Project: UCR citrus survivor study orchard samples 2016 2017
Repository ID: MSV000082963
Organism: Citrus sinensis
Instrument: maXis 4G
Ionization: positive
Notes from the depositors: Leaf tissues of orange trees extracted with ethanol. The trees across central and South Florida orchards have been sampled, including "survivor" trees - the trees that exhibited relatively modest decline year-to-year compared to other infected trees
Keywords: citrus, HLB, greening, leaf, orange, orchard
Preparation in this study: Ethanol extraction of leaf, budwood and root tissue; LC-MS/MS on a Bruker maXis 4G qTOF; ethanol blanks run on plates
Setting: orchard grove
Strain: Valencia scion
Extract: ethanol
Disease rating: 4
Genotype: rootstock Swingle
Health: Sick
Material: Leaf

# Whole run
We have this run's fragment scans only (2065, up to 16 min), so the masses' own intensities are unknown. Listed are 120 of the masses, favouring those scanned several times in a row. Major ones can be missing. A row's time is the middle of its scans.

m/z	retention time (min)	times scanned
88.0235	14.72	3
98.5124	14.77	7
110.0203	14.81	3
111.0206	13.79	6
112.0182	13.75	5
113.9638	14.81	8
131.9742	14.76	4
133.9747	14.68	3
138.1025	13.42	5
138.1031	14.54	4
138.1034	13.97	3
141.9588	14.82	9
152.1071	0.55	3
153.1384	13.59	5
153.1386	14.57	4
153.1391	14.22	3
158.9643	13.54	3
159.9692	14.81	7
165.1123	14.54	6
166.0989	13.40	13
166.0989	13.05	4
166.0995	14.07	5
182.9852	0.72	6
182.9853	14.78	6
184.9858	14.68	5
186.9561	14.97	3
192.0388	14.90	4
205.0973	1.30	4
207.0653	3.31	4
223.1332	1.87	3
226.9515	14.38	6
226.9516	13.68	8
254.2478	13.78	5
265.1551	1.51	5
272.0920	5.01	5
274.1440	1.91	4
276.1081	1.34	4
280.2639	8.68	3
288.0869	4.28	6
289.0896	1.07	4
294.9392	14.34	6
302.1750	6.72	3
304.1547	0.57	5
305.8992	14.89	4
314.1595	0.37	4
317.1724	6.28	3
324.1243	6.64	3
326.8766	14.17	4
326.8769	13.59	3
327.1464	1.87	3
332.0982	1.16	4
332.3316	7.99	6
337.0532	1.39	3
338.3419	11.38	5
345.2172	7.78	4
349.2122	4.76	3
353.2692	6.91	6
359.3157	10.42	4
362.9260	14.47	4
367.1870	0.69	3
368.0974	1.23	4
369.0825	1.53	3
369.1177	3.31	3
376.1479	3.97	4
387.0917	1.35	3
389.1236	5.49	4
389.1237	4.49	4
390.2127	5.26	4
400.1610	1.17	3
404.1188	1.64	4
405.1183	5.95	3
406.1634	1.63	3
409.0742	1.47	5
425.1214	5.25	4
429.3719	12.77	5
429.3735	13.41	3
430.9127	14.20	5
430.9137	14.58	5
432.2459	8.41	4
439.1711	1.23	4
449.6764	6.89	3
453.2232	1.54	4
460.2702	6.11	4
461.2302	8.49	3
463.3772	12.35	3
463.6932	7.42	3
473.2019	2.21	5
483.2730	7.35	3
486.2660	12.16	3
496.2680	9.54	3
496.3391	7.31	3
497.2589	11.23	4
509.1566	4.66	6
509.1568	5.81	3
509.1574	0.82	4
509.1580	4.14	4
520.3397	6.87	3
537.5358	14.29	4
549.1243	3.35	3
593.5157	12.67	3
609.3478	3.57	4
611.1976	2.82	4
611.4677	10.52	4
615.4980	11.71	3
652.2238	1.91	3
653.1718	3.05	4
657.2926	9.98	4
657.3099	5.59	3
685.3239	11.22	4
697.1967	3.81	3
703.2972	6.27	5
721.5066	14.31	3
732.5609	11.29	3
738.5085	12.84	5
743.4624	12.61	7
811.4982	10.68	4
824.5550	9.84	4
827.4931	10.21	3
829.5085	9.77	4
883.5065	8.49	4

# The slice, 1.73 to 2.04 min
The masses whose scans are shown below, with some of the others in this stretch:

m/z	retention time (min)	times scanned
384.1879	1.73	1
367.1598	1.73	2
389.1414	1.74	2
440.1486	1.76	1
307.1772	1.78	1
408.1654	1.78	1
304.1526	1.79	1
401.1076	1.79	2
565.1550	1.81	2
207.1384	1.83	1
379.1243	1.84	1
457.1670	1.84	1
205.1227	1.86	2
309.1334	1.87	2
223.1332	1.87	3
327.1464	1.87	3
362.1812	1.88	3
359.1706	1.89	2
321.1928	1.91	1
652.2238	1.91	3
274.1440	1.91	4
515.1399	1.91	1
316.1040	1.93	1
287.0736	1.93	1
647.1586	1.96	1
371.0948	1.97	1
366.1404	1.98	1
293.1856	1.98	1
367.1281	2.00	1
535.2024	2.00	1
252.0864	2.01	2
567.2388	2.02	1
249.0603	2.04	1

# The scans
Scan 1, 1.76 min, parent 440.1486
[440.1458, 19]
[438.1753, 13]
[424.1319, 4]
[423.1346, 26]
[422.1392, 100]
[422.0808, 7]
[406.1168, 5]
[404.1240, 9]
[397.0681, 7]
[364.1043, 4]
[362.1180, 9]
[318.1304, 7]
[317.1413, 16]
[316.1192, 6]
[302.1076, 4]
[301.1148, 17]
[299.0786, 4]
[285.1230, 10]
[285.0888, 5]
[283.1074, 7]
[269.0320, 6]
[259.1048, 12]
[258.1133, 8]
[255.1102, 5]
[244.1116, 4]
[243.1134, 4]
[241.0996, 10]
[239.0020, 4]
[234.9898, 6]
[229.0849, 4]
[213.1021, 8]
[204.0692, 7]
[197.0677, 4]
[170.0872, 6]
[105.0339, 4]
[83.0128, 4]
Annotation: Losses from the precursor: H2O to 422.1392. Ranked ion formulas (unconfirmed): C19H26N3O7S+, score 0.31.

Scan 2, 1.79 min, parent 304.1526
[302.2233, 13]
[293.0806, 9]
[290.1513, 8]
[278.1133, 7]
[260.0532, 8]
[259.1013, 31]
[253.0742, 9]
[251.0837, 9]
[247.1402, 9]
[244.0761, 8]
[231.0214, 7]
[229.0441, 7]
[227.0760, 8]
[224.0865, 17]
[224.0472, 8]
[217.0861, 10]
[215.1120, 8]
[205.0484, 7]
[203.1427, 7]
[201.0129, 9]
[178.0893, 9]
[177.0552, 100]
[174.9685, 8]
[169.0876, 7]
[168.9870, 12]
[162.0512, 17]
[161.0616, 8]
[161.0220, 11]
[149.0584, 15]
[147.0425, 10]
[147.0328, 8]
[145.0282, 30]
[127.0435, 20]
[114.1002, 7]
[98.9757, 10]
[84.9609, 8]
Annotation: Tentative composition C17H22NO4+. This scan alone may not settle the call. Confidence 0.86.
Peak assignments:
217.0861 C13H13O3+ loss of C4H9NO
205.0484 C11H9O4+ loss of C6H13N
203.1427 C14H19O+ loss of C3H3NO3
177.0552 C10H9O3+ loss of C7H13NO
161.0220 C9H5O3+ loss of C8H17NO
149.0584 C9H9O2+ loss of C8H13NO2
147.0425 C9H7O2+ loss of C8H15NO2
145.0282 C9H5O2+ loss of C8H17NO2

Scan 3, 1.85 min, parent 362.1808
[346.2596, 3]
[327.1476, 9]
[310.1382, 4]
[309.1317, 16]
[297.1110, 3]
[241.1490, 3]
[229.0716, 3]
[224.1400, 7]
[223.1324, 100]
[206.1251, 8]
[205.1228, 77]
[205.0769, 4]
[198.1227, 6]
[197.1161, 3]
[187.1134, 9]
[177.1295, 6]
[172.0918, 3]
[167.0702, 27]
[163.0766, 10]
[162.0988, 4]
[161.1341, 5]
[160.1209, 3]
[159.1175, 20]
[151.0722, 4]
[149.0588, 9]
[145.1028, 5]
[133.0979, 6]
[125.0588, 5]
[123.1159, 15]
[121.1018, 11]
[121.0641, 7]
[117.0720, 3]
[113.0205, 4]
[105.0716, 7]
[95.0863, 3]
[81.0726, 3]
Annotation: Likely formula C16H24O8 ([M+NH4]+, ion C16H28NO8+). Confidence 0.86.
Peak assignments:
309.1317 C16H21O6+ loss of 2 H2O + NH3
223.1324 C13H19O3+ loss of C3H9NO5
205.1228 C13H17O2+
167.0702 C9H11O3+ loss of C7H17NO5
159.1175 C12H15+
149.0588 C9H9O2+
125.0588 C7H9O2+
123.1159 C9H15+
121.1018 C9H13+
121.0641 C8H9O+

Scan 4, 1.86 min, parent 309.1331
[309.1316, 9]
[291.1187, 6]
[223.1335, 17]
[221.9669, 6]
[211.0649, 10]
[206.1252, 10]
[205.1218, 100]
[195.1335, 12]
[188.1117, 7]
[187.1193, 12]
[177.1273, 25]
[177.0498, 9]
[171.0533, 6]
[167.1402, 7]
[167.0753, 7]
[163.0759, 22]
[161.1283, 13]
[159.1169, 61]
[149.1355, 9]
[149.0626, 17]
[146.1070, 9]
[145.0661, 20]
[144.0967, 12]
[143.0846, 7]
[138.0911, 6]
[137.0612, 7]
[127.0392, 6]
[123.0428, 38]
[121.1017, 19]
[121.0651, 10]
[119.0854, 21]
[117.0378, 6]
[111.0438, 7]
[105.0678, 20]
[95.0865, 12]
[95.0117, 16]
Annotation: Appears at about the same time as scan 3, and the two masses fit one molecule, C16H24O8, as [M+NH4]+ there and [M+H-2H2O]+ here. So this ion is probably C16H21O6+.
Peak assignments:
309.1316 C16H21O6+ precursor
223.1335 C13H19O3+ loss of C3H2O3
205.1218 C13H17O2+ loss of C3H4O4
177.1273 C12H17O+ loss of C4H4O5
163.0759 C10H11O2+ loss of C6H10O4
159.1169 C12H15+ loss of C4H6O6
143.0846 C11H11+ loss of C5H10O6
127.0392 C6H7O3+ loss of C10H14O3
123.0428 C7H7O2+ loss of C9H14O4
121.1017 C9H13+ loss of C7H8O6
121.0651 C8H9O+ loss of C8H12O5
119.0854 C9H11+ loss of C7H10O6
111.0438 C6H7O2+ loss of C10H14O4
95.0865 C7H11+
95.0117 C5H3O2+

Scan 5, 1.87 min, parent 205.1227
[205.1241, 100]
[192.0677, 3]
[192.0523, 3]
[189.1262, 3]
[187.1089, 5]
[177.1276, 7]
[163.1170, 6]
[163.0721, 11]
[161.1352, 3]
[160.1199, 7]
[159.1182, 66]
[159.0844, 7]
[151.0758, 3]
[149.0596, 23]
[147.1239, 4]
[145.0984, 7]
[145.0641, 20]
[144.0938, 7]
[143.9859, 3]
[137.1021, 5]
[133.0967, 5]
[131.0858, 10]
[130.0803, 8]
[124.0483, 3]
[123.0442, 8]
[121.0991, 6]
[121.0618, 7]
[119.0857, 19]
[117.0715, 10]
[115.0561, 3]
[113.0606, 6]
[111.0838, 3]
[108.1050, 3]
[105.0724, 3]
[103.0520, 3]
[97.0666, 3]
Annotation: The ion is C13H17O2+. This scan alone may not settle the call.

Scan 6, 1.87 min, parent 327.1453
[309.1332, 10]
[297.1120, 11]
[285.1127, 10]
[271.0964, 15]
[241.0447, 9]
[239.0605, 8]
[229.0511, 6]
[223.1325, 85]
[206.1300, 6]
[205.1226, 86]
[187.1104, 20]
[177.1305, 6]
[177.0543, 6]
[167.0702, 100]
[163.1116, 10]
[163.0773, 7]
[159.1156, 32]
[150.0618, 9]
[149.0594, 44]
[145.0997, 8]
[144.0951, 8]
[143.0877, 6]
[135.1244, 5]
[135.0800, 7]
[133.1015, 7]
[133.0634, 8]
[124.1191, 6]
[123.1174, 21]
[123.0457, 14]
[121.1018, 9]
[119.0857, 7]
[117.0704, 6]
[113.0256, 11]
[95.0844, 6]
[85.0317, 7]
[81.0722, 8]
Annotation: Elutes with scan 3, and the two masses fit one molecule, C16H24O8, as [M+NH4]+ there and [M+H-H2O]+ here. So this ion is probably C16H23O7+.
Peak assignments:
309.1332 C16H21O6+ loss of H2O
229.0511 C13H9O4+
223.1325 C13H19O3+ loss of C3H4O4
205.1226 C13H17O2+ loss of C3H6O5
187.1104 C13H15O+ loss of C3H8O6
177.0543 C10H9O3+ loss of C6H14O4
167.0702 C9H11O3+ loss of C7H12O4
163.1116 C11H15O+ loss of C5H8O6
159.1156 C12H15+ loss of C4H8O7
149.0594 C9H9O2+ loss of C7H14O5
145.0997 C11H13+ loss of C5H10O7
135.0800 C9H11O+ loss of C7H12O6
133.1015 C10H13+ loss of C6H10O7
133.0634 C9H9O+ loss of C7H14O6
123.1174 C9H15+
121.1018 C9H13+
119.0857 C9H11+
117.0704 C9H9+
95.0844 C7H11+

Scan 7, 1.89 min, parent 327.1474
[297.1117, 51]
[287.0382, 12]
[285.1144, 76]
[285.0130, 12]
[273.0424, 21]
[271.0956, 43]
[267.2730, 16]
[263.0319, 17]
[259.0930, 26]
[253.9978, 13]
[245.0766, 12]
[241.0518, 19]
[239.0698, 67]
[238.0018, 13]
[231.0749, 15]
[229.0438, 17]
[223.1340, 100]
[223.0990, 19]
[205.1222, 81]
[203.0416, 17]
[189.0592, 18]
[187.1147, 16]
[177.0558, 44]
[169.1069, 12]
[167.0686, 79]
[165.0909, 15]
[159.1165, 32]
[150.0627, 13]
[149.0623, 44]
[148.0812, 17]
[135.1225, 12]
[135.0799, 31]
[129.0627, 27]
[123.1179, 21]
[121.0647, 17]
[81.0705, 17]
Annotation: Appears at about the same time as scan 3, and the two masses fit one molecule, C16H24O8, as [M+NH4]+ there and [M+H-H2O]+ here. From this scan alone: By mass alone: 159.1165 C12H15+, 123.1179 C9H15+, 81.0705 C6H9+.

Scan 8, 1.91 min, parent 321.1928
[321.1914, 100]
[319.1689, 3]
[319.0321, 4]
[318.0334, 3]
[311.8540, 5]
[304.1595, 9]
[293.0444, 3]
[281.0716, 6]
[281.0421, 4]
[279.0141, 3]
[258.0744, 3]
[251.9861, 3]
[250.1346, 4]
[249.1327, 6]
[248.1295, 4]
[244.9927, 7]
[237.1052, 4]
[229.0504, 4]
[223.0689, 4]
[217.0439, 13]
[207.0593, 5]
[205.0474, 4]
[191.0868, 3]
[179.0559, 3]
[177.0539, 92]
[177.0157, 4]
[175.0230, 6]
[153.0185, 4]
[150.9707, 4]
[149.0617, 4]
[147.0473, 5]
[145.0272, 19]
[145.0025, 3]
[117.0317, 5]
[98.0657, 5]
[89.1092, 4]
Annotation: Likely formula C16H24N4O3 ([M+H]+, ion C16H25N4O3+). Confidence 0.75.
Peak assignments:
321.1914 C16H25N4O3+ precursor
250.1346 C16H16N3+
249.1327 C12H17N4O2+ loss of C4H8O
248.1295 C14H18NO3+ loss of C2H7N3
177.0539 C10H9O3+ loss of C6H16N4
145.0272 C9H5O2+ loss of C7H20N4O
Candidates for C16H24N4O3 [M+H]+, with the chance of each:
COc1cc(C=CC(=O)NCCCCCNC(=N)N)ccc1O (in silico) 11%
none of these 89%

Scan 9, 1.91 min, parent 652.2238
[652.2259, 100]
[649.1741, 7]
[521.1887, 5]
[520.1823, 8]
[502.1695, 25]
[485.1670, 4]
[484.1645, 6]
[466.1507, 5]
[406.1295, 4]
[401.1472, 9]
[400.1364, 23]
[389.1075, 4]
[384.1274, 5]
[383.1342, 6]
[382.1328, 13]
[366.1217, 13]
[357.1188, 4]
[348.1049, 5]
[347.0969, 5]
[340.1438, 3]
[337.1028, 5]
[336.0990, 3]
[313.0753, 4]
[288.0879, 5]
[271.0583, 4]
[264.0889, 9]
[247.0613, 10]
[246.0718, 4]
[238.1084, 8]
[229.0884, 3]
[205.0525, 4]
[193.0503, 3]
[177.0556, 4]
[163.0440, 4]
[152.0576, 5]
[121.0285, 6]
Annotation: Likely formula C30H37NO15 ([M+H]+, ion C30H38NO15+). This scan alone may not settle the call. Confidence 0.77.
Peak assignments:
652.2259 C30H38NO15+ precursor
520.1823 C25H30NO11+ loss of C5H8O4
502.1695 C25H28NO10+ loss of C5H10O5
485.1670 C22H29O12+ loss of C8H9NO3
484.1645 C18H30NO14+ loss of C12H8O
466.1507 C18H28NO13+ loss of C12H10O2
400.1364 C21H22NO7+
389.1075 C16H21O11+
384.1274 C17H22NO9+
382.1328 C14H24NO11+
366.1217 C10H24NO13+
357.1188 C16H21O9+
347.0969 C14H19O10+
313.0753 C10H17O11+
288.0879 C15H14NO5+
271.0583 C15H11O5+
247.0613 C13H11O5+
238.1084 C12H16NO4+
193.0503 C10H9O4+
177.0556 C10H9O3+
121.0285 C7H5O2+

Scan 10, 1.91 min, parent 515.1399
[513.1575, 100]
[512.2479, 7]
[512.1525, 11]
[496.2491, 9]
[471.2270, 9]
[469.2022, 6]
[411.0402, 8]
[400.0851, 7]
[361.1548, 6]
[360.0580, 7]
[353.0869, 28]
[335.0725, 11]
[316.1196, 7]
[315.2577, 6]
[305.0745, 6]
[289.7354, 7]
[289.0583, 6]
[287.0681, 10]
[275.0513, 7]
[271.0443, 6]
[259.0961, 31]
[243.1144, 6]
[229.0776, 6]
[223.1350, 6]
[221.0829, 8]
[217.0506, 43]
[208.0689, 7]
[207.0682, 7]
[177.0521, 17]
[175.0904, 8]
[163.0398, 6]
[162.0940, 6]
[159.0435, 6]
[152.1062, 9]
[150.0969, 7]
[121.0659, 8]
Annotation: The ion is C22H27O14+. This scan alone may not settle the call.

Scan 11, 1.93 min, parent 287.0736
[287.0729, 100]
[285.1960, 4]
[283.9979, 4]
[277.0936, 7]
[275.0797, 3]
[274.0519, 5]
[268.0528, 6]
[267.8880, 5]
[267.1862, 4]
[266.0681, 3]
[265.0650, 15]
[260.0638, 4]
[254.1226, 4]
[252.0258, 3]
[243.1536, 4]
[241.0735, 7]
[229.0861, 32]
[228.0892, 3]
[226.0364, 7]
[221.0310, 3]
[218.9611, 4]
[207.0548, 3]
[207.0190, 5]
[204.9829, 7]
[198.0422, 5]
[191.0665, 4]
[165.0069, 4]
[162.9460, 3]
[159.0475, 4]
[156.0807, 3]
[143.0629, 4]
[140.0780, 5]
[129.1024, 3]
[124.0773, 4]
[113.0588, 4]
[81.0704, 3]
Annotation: Losses from the precursor: HCN to 260.0638. By mass alone: 81.0704 C6H9+.

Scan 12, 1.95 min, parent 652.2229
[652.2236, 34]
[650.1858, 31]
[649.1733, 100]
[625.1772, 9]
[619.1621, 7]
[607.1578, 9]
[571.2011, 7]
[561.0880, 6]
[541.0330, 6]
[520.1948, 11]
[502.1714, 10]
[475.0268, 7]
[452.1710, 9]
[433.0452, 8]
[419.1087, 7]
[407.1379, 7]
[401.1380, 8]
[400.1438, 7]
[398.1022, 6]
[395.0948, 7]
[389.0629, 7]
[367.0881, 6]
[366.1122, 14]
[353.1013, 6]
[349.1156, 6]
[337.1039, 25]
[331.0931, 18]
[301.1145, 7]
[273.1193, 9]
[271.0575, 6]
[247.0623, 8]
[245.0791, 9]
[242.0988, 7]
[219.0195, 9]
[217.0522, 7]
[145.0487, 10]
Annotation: The ion is C30H38NO15+. This scan alone may not settle the call. Some main peaks are unassigned, so the spectrum may be mixed.

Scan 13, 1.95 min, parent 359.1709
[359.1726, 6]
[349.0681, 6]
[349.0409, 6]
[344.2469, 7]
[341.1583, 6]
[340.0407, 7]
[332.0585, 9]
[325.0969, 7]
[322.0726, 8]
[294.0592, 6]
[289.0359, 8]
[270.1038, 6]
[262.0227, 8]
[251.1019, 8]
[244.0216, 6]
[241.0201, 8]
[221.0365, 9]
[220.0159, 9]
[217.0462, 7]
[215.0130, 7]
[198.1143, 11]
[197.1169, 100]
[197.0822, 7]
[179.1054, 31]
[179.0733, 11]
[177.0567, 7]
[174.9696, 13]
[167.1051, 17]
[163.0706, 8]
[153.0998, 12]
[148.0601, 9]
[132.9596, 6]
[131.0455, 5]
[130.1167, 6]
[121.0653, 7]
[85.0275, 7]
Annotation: Tentative composition C17H27O8+. This scan alone may not settle the call. Confidence 0.71.
Peak assignments:
359.1726 C17H27O8+ precursor
341.1583 C17H25O7+ loss of H2O
197.1169 C11H17O3+ loss of C6H10O5
197.0822 C10H13O4+ loss of C7H14O4
179.1054 C11H15O2+ loss of C6H12O6
167.1051 C10H15O2+ loss of C7H12O6
121.0653 C8H9O+
85.0275 C4H5O2+

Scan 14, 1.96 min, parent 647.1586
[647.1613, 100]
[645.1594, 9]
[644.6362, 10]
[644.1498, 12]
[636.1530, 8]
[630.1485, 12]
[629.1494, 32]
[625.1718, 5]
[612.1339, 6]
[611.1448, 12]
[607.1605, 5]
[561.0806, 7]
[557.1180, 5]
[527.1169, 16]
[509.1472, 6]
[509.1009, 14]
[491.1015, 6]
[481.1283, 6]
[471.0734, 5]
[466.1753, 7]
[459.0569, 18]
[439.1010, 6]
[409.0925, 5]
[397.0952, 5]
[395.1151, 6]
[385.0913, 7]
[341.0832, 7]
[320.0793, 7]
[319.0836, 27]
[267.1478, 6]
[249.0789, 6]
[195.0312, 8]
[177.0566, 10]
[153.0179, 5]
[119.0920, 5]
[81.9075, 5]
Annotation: Tentative composition C28H32NaO16+. Confidence 0.84.
Peak assignments:
629.1494 C28H30NaO15+ loss of H2O
561.0806 C23H22NaO15+ loss of C5H10O
509.1009 C24H22NaO11+ loss of C4H10O5
459.0569 C21H15O12+
319.0836 C16H15O7+
153.0179 C7H5O4+

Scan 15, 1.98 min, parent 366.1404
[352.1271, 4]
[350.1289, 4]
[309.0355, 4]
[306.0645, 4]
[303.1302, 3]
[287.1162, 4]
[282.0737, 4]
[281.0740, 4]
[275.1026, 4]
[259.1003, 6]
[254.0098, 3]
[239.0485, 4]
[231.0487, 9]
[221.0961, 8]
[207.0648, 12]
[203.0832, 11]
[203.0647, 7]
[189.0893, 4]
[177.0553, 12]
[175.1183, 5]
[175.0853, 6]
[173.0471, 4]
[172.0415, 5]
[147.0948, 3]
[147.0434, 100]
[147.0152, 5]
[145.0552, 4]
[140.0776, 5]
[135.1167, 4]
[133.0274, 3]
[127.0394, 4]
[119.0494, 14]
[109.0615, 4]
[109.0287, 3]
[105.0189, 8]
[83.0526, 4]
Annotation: Tentative composition C14H24NO10+. This scan alone may not settle the call. Confidence 0.75.
Peak assignments:
259.1003 C8H19O9+ loss of C6H5NO
231.0487 C9H11O7+ loss of C5H13NO3
207.0648 C11H11O4+
177.0553 C10H9O3+
147.0434 C9H7O2+
135.1167 C10H15+
119.0494 C8H7O+
105.0189 C3H5O4+

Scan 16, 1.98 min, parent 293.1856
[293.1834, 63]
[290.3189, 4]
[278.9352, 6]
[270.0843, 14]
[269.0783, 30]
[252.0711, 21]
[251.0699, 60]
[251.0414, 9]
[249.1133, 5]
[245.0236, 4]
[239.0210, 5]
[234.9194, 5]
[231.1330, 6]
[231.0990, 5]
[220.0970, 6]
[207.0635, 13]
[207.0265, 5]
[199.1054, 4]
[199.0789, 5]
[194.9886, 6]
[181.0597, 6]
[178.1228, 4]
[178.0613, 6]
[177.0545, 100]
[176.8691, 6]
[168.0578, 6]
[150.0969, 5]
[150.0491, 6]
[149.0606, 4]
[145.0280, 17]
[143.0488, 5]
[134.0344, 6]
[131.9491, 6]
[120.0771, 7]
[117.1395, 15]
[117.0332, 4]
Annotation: Tentative composition C16H25N2O3+.

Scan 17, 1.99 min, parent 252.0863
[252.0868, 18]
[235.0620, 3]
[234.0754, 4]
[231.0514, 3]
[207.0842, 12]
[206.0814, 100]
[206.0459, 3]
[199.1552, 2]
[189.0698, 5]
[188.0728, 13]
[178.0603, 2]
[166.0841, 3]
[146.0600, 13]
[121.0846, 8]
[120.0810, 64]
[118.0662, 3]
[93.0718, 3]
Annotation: Likely n-carboxyacetyl-d-phenylalanine, O=C(O)CC(=O)NC(Cc1ccccc1)C(=O)O (C12H13NO5, [M+H]+). Confidence 0.73. Class: Carboxylic acids and derivatives.
Peak assignments:
252.0868 C12H14NO5+ precursor
234.0754 C12H12NO4+ loss of H2O
206.0814 C11H12NO3+ loss of CH2O2
146.0600 C9H8NO+ loss of C3H6O4
120.0810 C8H10N+ phenylalanine immonium
Candidates for C12H13NO5 [M+H]+, with the chance of each:
n-carboxyacetyl-d-phenylalanine, O=C(O)CC(=O)NC(Cc1ccccc1)C(=O)O 73%
none of these 27%

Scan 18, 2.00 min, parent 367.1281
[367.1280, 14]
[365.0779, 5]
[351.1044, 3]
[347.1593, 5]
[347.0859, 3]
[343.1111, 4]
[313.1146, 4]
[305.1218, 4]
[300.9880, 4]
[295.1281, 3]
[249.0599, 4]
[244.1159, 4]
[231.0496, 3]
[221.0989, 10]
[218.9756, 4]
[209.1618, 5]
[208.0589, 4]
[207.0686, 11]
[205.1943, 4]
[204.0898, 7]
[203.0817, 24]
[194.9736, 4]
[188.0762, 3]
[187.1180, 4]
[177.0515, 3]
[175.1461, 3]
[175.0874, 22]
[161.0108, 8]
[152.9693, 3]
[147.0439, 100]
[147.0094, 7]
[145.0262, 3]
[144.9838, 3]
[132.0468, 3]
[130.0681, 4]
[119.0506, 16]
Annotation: Tentative composition C20H19N2O5+. Confidence 0.60.
Peak assignments:
367.1280 C20H19N2O5+ precursor
203.0817 C11H11N2O2+ loss of C9H8O3
175.0874 C10H11N2O+ loss of C10H8O4
147.0439 C9H7O2+
Candidates for C20H18N2O5 [M+H]+, with the chance of each:
O=C(C=Cc1ccc(O)cc1)NC(Cc1c[nH]c2ccc(O)cc12)C(=O)O 15%
none of these 85%

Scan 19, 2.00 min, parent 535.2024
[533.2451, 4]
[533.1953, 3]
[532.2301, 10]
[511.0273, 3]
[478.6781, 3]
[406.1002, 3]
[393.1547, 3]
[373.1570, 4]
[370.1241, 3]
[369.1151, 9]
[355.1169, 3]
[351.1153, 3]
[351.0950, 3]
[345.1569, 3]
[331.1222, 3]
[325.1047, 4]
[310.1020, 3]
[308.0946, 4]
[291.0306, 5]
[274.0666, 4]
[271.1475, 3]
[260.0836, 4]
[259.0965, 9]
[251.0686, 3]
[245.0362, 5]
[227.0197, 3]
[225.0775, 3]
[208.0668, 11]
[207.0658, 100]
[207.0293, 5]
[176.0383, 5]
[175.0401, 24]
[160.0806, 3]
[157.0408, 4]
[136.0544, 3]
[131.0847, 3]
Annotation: The ion is C23H35O14+. Confidence 0.90.
Peak assignments:
369.1151 C17H21O9+ loss of C6H14O5
259.0965 C15H15O4+
207.0658 C11H11O4+
207.0293 C10H7O5+
175.0401 C10H7O3+

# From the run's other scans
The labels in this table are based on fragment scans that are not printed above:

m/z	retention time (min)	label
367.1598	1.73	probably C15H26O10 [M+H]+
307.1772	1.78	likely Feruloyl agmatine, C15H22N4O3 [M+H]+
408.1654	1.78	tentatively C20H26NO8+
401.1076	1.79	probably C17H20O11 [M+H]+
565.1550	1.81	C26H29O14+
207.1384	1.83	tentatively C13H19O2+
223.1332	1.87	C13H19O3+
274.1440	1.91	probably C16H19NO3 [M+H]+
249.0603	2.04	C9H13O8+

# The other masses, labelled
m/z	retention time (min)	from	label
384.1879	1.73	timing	probably [M+NH4]+ of the molecule that gives 367.1598 (C15H26O10)
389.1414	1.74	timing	probably [M+Na]+ of the molecule that gives 367.1598 (C15H26O10)
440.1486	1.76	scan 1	unlabelled
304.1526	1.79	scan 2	tentatively C17H22NO4+
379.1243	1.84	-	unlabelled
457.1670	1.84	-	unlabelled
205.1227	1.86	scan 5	probably C13H17O2+
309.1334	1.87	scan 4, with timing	probably [M+H-2H2O]+ of the molecule that gives 362.1812 (C16H24O8)
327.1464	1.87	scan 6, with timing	probably [M+H-H2O]+ of the molecule that gives 362.1812 (C16H24O8)
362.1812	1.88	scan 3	probably C16H24O8 [M+NH4]+
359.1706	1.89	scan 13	tentatively C17H27O8+
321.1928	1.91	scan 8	probably C16H24N4O3 [M+H]+
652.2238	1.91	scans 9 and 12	probably C30H37NO15 [M+H]+
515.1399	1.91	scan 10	probably C22H27O14+
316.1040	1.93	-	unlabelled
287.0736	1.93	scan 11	unlabelled
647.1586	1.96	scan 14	tentatively C28H32NaO16+
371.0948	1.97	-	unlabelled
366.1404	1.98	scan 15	tentatively C14H24NO10+
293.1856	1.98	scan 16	tentatively C16H25N2O3+
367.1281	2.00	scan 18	tentatively C20H19N2O5+
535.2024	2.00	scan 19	C23H35O14+
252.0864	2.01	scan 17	likely n-carboxyacetyl-d-phenylalanine, C12H13NO5 [M+H]+
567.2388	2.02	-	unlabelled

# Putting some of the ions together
- At 1.73 min, 3 masses probably come from one molecule, C15H26O10: 367.1598 [M+H]+, 389.1414 [M+Na]+ and 384.1879 [M+NH4]+.
- At 1.88 min, 3 masses probably come from one molecule, C16H24O8: 362.1812 [M+NH4]+, 327.1464 [M+H-H2O]+ and 309.1334 [M+H-2H2O]+.